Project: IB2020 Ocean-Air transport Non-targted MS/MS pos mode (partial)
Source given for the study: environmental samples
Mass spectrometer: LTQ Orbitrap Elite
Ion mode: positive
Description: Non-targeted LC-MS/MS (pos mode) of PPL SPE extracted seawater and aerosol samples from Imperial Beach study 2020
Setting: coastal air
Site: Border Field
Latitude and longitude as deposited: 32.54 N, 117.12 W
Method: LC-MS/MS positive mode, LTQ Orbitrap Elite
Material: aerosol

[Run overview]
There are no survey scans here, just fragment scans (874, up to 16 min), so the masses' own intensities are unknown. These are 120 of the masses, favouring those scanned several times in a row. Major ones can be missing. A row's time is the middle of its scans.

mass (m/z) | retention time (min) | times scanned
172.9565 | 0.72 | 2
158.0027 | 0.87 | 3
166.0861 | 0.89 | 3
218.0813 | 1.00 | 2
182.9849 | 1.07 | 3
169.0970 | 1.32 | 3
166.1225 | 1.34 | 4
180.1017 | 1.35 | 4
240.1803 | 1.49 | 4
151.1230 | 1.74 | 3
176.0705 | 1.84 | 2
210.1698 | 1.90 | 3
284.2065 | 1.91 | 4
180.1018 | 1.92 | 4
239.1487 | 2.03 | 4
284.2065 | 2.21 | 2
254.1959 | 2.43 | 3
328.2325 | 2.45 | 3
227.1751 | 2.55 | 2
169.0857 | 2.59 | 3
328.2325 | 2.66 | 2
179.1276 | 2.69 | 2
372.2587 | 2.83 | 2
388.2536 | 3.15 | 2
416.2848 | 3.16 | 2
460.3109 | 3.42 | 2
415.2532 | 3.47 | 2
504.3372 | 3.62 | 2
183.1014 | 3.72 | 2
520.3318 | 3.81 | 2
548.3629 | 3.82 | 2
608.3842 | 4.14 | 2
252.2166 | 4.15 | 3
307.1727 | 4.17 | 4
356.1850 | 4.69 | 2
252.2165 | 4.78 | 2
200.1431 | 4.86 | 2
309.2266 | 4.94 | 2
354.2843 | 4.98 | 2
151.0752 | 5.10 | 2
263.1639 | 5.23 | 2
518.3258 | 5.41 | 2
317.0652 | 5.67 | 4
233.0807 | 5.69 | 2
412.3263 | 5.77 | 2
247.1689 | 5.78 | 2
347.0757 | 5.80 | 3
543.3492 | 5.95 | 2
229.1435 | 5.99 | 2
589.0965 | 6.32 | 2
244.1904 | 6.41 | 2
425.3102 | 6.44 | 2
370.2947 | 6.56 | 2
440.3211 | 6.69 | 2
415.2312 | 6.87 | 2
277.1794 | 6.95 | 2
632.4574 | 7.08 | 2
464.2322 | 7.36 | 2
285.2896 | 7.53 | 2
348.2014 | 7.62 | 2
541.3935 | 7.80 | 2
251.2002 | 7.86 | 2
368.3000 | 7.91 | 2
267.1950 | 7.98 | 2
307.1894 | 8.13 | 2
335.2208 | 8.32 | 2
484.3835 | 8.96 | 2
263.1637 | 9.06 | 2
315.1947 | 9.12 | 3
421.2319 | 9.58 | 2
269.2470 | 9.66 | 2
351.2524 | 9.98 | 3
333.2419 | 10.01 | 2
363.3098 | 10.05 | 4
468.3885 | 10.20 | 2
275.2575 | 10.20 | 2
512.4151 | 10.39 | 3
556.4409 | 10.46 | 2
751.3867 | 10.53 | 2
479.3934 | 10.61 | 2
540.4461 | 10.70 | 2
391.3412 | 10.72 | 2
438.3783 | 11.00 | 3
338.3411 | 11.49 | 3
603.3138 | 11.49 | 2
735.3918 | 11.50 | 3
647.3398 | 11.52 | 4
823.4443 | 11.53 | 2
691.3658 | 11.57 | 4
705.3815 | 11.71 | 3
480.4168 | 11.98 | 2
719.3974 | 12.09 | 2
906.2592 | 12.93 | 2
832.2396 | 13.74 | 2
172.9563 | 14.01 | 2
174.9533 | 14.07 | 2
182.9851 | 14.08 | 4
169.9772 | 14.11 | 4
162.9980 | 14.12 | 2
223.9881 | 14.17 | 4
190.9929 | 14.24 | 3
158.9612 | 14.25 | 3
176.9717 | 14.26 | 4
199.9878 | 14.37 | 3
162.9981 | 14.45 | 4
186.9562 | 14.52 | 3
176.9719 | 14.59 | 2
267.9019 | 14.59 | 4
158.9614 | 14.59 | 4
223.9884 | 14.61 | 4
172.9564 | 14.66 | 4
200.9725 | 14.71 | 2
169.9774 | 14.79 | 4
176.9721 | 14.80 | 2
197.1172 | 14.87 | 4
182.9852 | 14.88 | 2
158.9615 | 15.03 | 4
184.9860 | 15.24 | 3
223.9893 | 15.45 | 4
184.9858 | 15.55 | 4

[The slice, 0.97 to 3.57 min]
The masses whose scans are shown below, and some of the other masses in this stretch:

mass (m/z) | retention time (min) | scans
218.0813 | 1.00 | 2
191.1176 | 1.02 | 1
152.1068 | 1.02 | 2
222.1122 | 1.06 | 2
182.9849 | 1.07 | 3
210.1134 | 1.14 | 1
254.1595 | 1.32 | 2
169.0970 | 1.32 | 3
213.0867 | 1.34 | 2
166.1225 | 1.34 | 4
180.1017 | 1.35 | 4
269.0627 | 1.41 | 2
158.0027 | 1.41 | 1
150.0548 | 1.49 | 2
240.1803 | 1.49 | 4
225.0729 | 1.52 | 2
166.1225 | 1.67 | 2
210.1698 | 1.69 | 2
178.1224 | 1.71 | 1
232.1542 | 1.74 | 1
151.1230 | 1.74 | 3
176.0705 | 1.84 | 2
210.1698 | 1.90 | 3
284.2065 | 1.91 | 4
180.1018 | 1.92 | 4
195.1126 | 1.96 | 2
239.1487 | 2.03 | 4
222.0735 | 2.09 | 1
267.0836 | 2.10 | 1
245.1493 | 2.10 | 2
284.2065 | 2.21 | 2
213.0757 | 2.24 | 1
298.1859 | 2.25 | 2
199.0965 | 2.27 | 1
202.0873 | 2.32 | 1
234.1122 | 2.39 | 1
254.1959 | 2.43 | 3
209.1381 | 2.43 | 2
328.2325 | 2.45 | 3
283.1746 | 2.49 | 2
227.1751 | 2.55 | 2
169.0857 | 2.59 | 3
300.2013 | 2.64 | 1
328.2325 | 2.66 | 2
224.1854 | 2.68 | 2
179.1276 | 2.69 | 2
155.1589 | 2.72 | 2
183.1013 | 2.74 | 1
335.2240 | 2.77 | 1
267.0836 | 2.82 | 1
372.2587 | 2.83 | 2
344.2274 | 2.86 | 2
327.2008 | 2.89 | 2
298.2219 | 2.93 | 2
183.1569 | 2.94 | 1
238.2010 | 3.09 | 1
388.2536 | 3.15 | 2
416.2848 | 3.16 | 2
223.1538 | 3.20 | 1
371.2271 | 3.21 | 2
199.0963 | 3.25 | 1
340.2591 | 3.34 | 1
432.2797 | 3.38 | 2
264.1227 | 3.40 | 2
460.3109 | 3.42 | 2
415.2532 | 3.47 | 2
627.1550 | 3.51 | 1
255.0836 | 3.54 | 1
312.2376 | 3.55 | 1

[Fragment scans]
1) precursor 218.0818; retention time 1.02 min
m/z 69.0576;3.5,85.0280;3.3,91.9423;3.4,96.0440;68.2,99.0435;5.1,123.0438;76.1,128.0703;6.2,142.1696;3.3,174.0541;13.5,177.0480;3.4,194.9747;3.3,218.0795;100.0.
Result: Composition C12H12NO3+; not identified further. (p = 1.00).
Peak assignments: 85.0280: C4H5O2+ (loss of C8H7NO) | 96.0440: C5H6NO+ (loss of C7H6O2) | 99.0435: C5H7O2+ (loss of C7H5NO) | 123.0438: C7H7O2+ (loss of C5H5NO) | 174.0541: C10H8NO2+ (loss of C2H4O) | 218.0795: C12H12NO3+ (precursor)

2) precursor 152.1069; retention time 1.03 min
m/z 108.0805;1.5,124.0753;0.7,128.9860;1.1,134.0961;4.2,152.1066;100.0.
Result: Composition C9H14NO+; not identified further. (p = 1.00).
Peak assignments: 108.0805: C7H10N+ (loss of C2H4O) | 124.0753: C7H10NO+ (loss of C2H4) | 134.0961: C9H12N+ (loss of H2O) | 152.1066: C9H14NO+ (precursor)
Structure candidates for C9H15NO2 [M+H-H2O]+, most likely first: 2-(2,3,5,6,7,8-hexahydro-1H-pyrrolizin-1-yl)acetic acid, O=C(O)CC1CCN2CCCC12 (0.16) | something else (0.84)

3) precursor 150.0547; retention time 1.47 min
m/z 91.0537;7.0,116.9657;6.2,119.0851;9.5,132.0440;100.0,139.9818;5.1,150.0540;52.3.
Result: Mass differences fit H2O to 132.0440. Candidate ion formulas, none certain: C8H8NO2+, score 0.95. If C8H8NO2+: fragments: 132.0440 C8H6NO+, 91.0537 C7H7+. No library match.

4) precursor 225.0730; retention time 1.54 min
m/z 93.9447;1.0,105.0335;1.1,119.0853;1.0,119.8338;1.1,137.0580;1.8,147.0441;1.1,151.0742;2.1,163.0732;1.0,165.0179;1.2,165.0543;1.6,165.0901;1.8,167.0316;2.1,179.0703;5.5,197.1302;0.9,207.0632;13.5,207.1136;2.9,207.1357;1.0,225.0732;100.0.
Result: C9H14NaO5+; most likely C9H14O5 as [M+Na]+. No structure assigned. (p = 0.93).
Peak assignments: 105.0335: C7H5O+ | 147.0441: C9H7O2+ | 151.0742: C9H11O2+ | 163.0732: C8H12NaO2+ (loss of CH2O3) | 165.0543: C9H9O3+ | 167.0316: C6H8NaO4+ (loss of C3H6O) | 207.0632: C9H12NaO4+ (loss of H2O) | 225.0732: C9H14NaO5+ (precursor)

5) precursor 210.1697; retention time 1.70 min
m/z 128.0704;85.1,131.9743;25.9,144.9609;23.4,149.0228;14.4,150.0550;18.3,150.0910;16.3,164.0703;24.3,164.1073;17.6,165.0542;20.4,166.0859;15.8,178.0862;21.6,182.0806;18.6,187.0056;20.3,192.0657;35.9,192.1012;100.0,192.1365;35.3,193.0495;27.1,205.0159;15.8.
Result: Formula: undetermined. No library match.

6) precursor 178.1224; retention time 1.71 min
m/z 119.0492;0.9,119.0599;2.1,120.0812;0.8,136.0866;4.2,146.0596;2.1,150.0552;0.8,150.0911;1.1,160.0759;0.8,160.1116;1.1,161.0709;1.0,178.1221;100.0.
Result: Tentative composition C11H16NO+.

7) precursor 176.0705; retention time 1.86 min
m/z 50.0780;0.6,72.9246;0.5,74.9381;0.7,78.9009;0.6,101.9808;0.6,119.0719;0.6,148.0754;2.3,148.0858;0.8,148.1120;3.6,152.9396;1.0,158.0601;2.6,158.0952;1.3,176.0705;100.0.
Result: C10H10NO2+; most likely C10H9NO2 as [M+H]+. No structure assigned.

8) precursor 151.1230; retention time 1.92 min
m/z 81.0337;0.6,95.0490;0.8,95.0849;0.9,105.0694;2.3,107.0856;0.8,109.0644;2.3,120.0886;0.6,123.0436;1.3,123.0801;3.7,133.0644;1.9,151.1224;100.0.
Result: By mass alone: 107.0856 C8H11+, 105.0694 C8H9+, 95.0849 C7H11+. Formula: undetermined. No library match.

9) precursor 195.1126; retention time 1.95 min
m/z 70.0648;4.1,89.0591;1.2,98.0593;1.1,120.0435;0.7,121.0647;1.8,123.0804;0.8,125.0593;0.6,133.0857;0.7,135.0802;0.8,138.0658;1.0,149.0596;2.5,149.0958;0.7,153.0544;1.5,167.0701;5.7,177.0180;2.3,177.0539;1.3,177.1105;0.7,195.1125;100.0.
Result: Tentative composition C10H15N2O2+. (p = 0.61).
Peak assignments: 70.0648: C4H8N+ (loss of C6H7NO2) | 98.0593: C5H8NO+ (loss of C5H7NO) | 120.0435: C7H6NO+ (loss of C3H9NO) | 121.0647: C8H9O+ (loss of C2H6N2O) | 123.0804: C8H11O+ (loss of C2H4N2O) | 125.0593: C7H9O2+ (loss of C3H6N2) | 135.0802: C9H11O+ (loss of CH4N2O) | 149.0596: C9H9O2+ (loss of CH6N2) | 195.1125: C10H15N2O2+ (precursor)
Structure candidates, most likely first: O=C1C2CCCN2C(=O)C2CCCN12 as [M+H]+ (0.41) | C=CCC1NC(=O)C2CCCN2C1=O as [M+H]+ (0.04) | Pro-Pro, O=C(O)C1CCCN1C(=O)C1CCCN1 as [M+H-H2O]+ (0.03) | something else (0.52)

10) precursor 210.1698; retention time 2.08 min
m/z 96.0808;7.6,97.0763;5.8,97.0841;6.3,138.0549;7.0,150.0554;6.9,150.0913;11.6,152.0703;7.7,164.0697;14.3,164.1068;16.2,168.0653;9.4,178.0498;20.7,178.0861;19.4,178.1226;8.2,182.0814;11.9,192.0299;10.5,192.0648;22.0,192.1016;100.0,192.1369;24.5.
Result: Tentative composition C9H24NO4+. Another ion of the same compound would help confirm this.

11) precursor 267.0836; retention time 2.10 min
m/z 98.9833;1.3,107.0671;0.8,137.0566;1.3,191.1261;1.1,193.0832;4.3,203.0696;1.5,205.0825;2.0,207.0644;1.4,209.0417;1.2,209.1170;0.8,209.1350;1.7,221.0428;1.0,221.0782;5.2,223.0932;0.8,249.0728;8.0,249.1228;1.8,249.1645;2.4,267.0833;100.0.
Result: C11H16NaO6+; most likely C11H16O6 as [M+Na]+. No structure assigned. (p = 0.72).
Peak assignments: 137.0566: C6H10NaO2+ (loss of C5H6O4) | 193.0832: C9H14NaO3+ (loss of C2H2O3) | 205.0825: C10H14NaO3+ (loss of CH2O3) | 207.0644: C11H11O4+ | 209.0417: C8H10NaO5+ (loss of C3H6O) | 221.0782: C10H14NaO4+ (loss of CH2O2) | 223.0932: C10H16NaO4+ (loss of CO2) | 249.0728: C11H14NaO5+ (loss of H2O) | 267.0833: C11H16NaO6+ (precursor)

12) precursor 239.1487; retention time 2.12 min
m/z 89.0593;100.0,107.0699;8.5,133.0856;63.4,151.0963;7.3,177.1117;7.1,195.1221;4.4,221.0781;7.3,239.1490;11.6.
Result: Tentatively pentaethylene glycol, OCCOCCOCCOCCOCCO (C10H22O6, [M+H]+). (p = 0.50).
Peak assignments: 89.0593: C4H9O2+ (loss of C6H14O4) | 107.0699: C4H11O3+ (loss of C6H12O3) | 133.0856: C6H13O3+ (loss of C4H10O3) | 151.0963: C6H15O4+ (loss of C4H8O2) | 177.1117: C8H17O4+ (loss of C2H6O2) | 195.1221: C8H19O5+ (loss of C2H4O) | 239.1490: C10H23O6+ (precursor)
Structure candidates for C10H22O6 [M+H]+, most likely first: pentaethylene glycol, OCCOCCOCCOCCOCCO (0.50) | something else (0.50)

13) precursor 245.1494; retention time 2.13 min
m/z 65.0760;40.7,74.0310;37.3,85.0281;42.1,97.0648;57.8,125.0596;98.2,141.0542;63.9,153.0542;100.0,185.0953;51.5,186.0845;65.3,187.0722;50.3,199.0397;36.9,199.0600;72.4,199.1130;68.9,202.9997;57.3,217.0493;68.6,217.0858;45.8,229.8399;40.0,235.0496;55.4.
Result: Tentative composition C11H21N2O4+. This scan alone may not settle the call.

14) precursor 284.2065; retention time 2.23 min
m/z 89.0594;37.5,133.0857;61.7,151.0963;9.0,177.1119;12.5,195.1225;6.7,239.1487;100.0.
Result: Tentatively 3,6,9,12,15-Pentaoxaheptadecan-1-ol, CCOCCOCCOCCOCCOCCO (C12H26O6, [M+NH4]+). (p = 0.54). Class: Organooxygen compounds.
Peak assignments: 89.0594: C4H9O2+ | 133.0857: C6H13O3+ | 151.0963: C6H15O4+ (loss of C6H15NO2) | 195.1225: C8H19O5+ (loss of C4H11NO) | 239.1487: C10H23O6+ (loss of C2H7N)
Structure candidates for C12H26O6 [M+NH4]+, most likely first: 3,6,9,12,15-Pentaoxaheptadecan-1-ol, CCOCCOCCOCCOCCOCCO (0.54) | something else (0.46)

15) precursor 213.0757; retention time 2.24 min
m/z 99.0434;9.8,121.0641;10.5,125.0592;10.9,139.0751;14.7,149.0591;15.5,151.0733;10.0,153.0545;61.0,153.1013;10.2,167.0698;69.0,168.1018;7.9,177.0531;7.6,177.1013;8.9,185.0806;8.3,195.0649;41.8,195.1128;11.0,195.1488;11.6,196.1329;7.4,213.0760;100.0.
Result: C10H13O5+; most likely C10H12O5 as [M+H]+. No structure assigned. (p = 0.74).
Peak assignments: 99.0434: C5H7O2+ (loss of C5H6O3) | 121.0641: C8H9O+ (loss of C2H4O4) | 125.0592: C7H9O2+ (loss of C3H4O3) | 139.0751: C8H11O2+ (loss of C2H2O3) | 149.0591: C9H9O2+ (loss of CH2O2 + H2O) | 153.0545: C8H9O3+ (loss of C2H4O2) | 167.0698: C9H11O3+ (loss of CH2O2) | 185.0806: C9H13O4+ (loss of CO) | 195.0649: C10H11O4+ (loss of H2O) | 213.0760: C10H13O5+ (precursor)

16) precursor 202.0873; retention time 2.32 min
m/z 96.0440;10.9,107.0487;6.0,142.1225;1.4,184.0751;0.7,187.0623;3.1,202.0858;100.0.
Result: By mass alone: 107.0487 C7H7O+, 96.0440 C5H6NO+. Formula: undetermined. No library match.

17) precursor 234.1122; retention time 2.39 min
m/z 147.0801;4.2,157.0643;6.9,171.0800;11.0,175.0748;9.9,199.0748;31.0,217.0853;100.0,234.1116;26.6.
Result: Composition C13H16NO3+; not identified further. (p = 1.00).
Peak assignments: 147.0801: C10H11O+ (loss of C3H5NO2) | 157.0643: C11H9O+ (loss of C2H7NO2) | 171.0800: C12H11O+ (loss of CH5NO2) | 175.0748: C11H11O2+ (loss of C2H5NO) | 199.0748: C13H11O2+ (loss of H2O + NH3) | 217.0853: C13H13O3+ (loss of NH3) | 234.1116: C13H16NO3+ (precursor)

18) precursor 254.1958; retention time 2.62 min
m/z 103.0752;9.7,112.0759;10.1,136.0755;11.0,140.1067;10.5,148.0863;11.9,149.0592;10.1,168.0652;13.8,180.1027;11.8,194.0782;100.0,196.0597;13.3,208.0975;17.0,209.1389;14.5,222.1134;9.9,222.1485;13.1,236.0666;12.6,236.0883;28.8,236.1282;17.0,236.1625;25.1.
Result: Tentative composition C11H28NO5+. This scan alone may not settle the call.

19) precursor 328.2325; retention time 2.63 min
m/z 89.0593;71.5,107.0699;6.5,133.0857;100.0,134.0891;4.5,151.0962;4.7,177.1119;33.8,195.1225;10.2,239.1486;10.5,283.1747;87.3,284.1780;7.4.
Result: C14H34NO7+; most likely C14H30O7 as [M+NH4]+. No structure assigned. (p = 0.90).
Peak assignments: 89.0593: C4H9O2+ | 107.0699: C4H11O3+ | 133.0857: C6H13O3+ | 151.0962: C6H15O4+ (loss of C8H19NO3) | 177.1119: C8H17O4+ | 195.1225: C8H19O5+ (loss of C6H15NO2) | 239.1486: C10H23O6+ (loss of C4H11NO) | 283.1747: C12H27O7+ (loss of C2H7N)
Structure candidates for C14H30O7 [M+NH4]+, most likely first: CCOCCOCCOCCOCCOCCOCCO (0.61) | something else (0.39)

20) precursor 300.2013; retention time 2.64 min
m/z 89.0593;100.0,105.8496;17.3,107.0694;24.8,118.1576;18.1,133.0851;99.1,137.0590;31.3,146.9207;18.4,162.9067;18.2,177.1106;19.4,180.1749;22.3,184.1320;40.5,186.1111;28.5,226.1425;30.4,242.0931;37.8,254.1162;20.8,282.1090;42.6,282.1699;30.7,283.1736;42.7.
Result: Tentative composition C12H30NO7+. (p = 0.66).
Peak assignments: 89.0593: C4H9O2+ | 107.0694: C4H11O3+ (loss of C8H19NO4) | 133.0851: C6H13O3+ | 137.0590: C8H9O2+ | 184.1320: C10H18NO2+ | 186.1111: C9H16NO3+ | 283.1736: C12H27O7+ (loss of NH3)

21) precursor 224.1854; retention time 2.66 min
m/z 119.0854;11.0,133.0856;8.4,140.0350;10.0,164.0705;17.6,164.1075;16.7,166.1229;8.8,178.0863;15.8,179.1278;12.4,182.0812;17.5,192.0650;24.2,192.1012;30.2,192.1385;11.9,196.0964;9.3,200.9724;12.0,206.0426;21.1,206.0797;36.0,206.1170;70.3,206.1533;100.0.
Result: Tentative composition C10H26NO4+. This spectrum alone may not be enough to confirm it.

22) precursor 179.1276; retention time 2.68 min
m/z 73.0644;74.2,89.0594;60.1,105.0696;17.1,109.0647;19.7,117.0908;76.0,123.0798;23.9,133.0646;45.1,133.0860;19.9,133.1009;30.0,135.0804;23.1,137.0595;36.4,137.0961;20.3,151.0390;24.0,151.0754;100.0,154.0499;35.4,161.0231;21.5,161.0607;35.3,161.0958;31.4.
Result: Composition C8H19O4+; not identified further.

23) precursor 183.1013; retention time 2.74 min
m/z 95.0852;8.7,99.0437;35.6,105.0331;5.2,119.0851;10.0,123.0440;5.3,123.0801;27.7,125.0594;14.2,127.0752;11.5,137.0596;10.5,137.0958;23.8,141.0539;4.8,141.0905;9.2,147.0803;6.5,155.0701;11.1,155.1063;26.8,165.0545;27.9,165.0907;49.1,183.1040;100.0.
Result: Mass differences fit H2O to 165.0907, CO to 155.1063, CH2O2 to 137.0958, C2H4O2 to 123.0801. By mass alone: 165.0907 C10H13O2+, 155.1063 C9H15O2+, 155.0701 C8H11O3+, 141.0905 C8H13O2+, 141.0539 C7H9O3+, 137.0958 C9H13O+, 137.0596 C8H9O2+, 127.0752 C7H11O2+, 125.0594 C7H9O2+, 123.0801 C8H11O+, 123.0440 C7H7O2+, 119.0851 C9H11+, 99.0437 C5H7O2+, 95.0852 C7H11+. Formula: undetermined. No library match.

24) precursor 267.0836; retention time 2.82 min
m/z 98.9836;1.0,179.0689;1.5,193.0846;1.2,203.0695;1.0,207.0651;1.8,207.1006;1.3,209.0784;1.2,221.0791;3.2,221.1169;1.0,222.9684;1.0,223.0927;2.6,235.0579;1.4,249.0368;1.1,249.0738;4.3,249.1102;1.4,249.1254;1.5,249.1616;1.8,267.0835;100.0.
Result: C11H16NaO6+; most likely C11H16O6 as [M+Na]+. No structure assigned. (p = 0.95).
Peak assignments: 179.0689: C10H11O3+ | 193.0846: C11H13O3+ | 207.0651: C11H11O4+ | 209.0784: C9H14NaO4+ (loss of C2H2O2) | 223.0927: C10H16NaO4+ (loss of CO2) | 235.0579: C10H12NaO5+ (loss of CH4O) | 249.0738: C11H14NaO5+ (loss of H2O) | 267.0835: C11H16NaO6+ (precursor)

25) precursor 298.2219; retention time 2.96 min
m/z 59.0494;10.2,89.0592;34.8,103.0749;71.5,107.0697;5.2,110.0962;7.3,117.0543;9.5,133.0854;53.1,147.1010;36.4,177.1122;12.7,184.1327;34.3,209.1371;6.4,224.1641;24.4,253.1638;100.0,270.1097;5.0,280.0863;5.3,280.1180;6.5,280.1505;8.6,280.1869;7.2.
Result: Composition C13H32NO6+; not identified further. (p = 0.93).
Peak assignments: 59.0494: C3H7O+ | 89.0592: C4H9O2+ | 103.0749: C5H11O2+ | 107.0697: C4H11O3+ (loss of C9H21NO3) | 117.0543: C5H9O3+ | 133.0854: C6H13O3+ | 147.1010: C7H15O3+ | 184.1327: C10H18NO2+ | 209.1371: C9H21O5+ (loss of C4H11NO) | 253.1638: C11H25O6+ (loss of C2H7N)

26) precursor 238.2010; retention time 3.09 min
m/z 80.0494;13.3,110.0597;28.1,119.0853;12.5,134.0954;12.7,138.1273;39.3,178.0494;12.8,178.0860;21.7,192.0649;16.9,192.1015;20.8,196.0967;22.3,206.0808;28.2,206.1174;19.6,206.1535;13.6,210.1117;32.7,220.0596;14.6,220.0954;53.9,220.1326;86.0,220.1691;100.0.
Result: Formula: undetermined. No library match.

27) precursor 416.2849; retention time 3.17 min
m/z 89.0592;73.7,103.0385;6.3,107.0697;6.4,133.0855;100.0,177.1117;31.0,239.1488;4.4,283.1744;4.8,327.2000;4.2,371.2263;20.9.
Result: C18H42NO9+; most likely C18H38O9 as [M+NH4]+. No structure assigned. (p = 0.84).
Peak assignments: 89.0592: C4H9O2+ | 103.0385: C4H7O3+ | 107.0697: C4H11O3+ | 133.0855: C6H13O3+ | 177.1117: C8H17O4+ | 239.1488: C10H23O6+ (loss of C8H19NO3) | 283.1744: C12H27O7+ (loss of C6H15NO2) | 327.2000: C14H31O8+ (loss of C4H11NO) | 371.2263: C16H35O9+ (loss of C2H7N)
Structure candidates for C18H38O9 [M+NH4]+, most likely first: 3,6,9,12,15,18,21,24-octaoxahexacosan-1-ol, CCOCCOCCOCCOCCOCCOCCOCCOCCO (0.41) | something else (0.59)

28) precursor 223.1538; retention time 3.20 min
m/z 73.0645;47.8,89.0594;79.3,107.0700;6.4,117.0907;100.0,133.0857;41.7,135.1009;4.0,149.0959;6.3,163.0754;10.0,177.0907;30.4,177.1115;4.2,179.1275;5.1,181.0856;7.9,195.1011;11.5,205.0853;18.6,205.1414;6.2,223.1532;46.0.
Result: Composition C10H23O5+; not identified further. (p = 1.00).
Peak assignments: 73.0645: C4H9O+ (loss of C6H14O4) | 89.0594: C4H9O2+ (loss of C6H14O3) | 107.0700: C4H11O3+ (loss of C6H12O2) | 117.0907: C6H13O2+ (loss of C4H10O3) | 133.0857: C6H13O3+ (loss of C4H10O2) | 135.1009: C6H15O3+ (loss of C4H8O2) | 177.1115: C8H17O4+ (loss of C2H6O) | 179.1275: C8H19O4+ (loss of C2H4O) | 223.1532: C10H23O5+ (precursor)

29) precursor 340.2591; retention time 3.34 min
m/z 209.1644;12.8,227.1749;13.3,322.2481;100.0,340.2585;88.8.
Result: Likely O=C1CCCCCNC(=O)CCCCCNC(=O)CCCCCN1 (C18H33N3O3, [M+H]+). (p = 0.75).
Peak assignments: 209.1644: C12H21N2O+ (loss of C6H13NO2) | 227.1749: C12H23N2O2+ (loss of C6H11NO) | 322.2481: C18H32N3O2+ (loss of H2O) | 340.2585: C18H34N3O3+ (precursor)
Structure candidates for C18H33N3O3 [M+H]+, most likely first: O=C1CCCCCNC(=O)CCCCCNC(=O)CCCCCN1 (0.75) | something else (0.25)

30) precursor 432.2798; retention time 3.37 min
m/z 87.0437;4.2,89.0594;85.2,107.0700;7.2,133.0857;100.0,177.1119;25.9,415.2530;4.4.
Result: Likely Nonaethylene glycol, OCCOCCOCCOCCOCCOCCOCCOCCOCCO (C18H38O10, [M+NH4]+). (p = 0.88).
Peak assignments: 87.0437: C4H7O2+ | 89.0594: C4H9O2+ (*CCOCCO) | 107.0700: C4H11O3+ (*OCCOCCO) | 133.0857: C6H13O3+ (*CCOCCOCCO) | 177.1119: C8H17O4+ (*CCOCCOCCOCCO) | 415.2530: C18H39O10+ (loss of NH3)
Structure candidates for C18H38O10 [M+NH4]+, most likely first: Nonaethylene glycol, OCCOCCOCCOCCOCCOCCOCCOCCOCCO (0.88) | something else (0.12)

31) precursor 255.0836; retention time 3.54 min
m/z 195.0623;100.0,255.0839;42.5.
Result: C10H16NaO6+; most likely C10H16O6 as [M+Na]+. No structure assigned. (p = 0.98).
Peak assignments: 195.0623: C8H12NaO4+ (loss of C2H4O2) | 255.0839: C10H16NaO6+ (precursor)
Structure candidates for C10H16O6 [M+Na]+, most likely first: 4-acetyloxyoctanedioic acid, CC(=O)OC(CCCC(=O)O)CCC(=O)O (0.09) | 3-(2-acetyloxypropan-2-yl)pentanedioic acid, CC(=O)OC(C)(C)C(CC(=O)O)CC(=O)O (0.04) | something else (0.87)

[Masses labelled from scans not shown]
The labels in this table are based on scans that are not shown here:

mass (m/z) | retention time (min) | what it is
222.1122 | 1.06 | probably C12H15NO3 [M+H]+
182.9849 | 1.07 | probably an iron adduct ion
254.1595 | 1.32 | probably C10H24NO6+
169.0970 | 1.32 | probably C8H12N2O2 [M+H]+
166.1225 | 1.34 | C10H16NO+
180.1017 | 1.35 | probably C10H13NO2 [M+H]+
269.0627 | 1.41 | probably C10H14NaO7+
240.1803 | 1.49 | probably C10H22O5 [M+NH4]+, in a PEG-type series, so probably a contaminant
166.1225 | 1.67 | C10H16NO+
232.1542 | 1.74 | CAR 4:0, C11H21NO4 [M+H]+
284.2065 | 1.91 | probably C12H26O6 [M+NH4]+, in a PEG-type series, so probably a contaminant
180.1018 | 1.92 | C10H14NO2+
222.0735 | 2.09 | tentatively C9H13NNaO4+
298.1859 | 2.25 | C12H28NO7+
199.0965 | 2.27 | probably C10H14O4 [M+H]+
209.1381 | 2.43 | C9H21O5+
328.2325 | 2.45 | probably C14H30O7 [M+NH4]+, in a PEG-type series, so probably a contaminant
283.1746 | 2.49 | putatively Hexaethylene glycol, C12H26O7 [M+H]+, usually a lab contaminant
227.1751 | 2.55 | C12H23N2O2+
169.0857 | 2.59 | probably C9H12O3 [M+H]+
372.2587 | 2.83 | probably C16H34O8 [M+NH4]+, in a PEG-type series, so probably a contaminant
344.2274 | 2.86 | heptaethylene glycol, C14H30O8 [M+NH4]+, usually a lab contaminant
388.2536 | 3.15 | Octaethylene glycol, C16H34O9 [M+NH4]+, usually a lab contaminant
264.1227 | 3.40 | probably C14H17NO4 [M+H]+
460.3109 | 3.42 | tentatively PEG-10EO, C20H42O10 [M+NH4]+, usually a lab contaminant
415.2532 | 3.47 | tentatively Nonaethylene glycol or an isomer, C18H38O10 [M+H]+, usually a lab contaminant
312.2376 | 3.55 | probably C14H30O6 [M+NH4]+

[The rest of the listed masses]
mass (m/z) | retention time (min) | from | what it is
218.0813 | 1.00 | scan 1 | C12H12NO3+
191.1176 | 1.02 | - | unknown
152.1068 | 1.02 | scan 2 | C9H14NO+
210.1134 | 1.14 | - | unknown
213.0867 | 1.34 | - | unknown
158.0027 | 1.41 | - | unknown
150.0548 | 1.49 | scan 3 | unknown
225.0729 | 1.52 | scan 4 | probably C9H14O5 [M+Na]+
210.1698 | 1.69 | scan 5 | unknown
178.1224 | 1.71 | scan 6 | tentatively C11H16NO+
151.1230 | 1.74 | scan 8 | unknown
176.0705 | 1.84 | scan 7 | probably C10H9NO2 [M+H]+
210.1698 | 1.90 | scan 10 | tentatively C9H24NO4+
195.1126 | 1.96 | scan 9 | tentatively C10H15N2O2+
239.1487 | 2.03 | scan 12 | tentatively pentaethylene glycol, C10H22O6 [M+H]+, usually a lab contaminant
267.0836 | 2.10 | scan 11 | probably C11H16O6 [M+Na]+
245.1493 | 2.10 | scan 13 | tentatively C11H21N2O4+
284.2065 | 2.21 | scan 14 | tentatively 3,6,9,12,15-Pentaoxaheptadecan-1-ol, C12H26O6 [M+NH4]+, usually a lab contaminant
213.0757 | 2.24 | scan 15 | probably C10H12O5 [M+H]+
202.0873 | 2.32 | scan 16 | unknown
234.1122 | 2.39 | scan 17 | C13H16NO3+
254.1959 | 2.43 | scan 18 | tentatively C11H28NO5+
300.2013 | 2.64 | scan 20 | tentatively C12H30NO7+
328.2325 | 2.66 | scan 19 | probably C14H30O7 [M+NH4]+, in a PEG-type series, so probably a contaminant
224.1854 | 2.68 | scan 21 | tentatively C10H26NO4+
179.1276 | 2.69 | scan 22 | probably C8H19O4+
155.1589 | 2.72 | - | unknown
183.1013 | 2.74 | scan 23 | unknown
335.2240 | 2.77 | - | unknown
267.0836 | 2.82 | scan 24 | probably C11H16O6 [M+Na]+
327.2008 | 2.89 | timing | probably [M+H]+ of the molecule that gives 344.2274 (heptaethylene glycol), usually a lab contaminant
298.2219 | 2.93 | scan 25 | C13H32NO6+
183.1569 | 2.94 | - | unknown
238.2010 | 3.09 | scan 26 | unknown
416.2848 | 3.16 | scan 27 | probably C18H38O9 [M+NH4]+, in a PEG-type series, so probably a contaminant
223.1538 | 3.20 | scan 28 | C10H23O5+
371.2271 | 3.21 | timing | probably [M+H]+ of the molecule that gives 388.2536 (Octaethylene glycol), usually a lab contaminant
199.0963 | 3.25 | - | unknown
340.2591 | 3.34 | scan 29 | likely O=C1CCCCCNC(=O)CCCCCNC(=O)CCCCCN1, C18H33N3O3 [M+H]+, usually a lab contaminant
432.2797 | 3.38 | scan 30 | likely Nonaethylene glycol, C18H38O10 [M+NH4]+, usually a lab contaminant
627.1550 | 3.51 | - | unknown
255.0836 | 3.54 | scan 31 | probably C10H16O6 [M+Na]+

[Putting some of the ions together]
- At 2.86 min, 2 masses probably come from one molecule, heptaethylene glycol (C14H30O8), usually a lab contaminant: 344.2274 [M+NH4]+ and 327.2008 [M+H]+.
- At 3.15 min, 2 masses probably come from one molecule, Octaethylene glycol (C16H34O9), usually a lab contaminant: 388.2536 [M+NH4]+ and 371.2271 [M+H]+.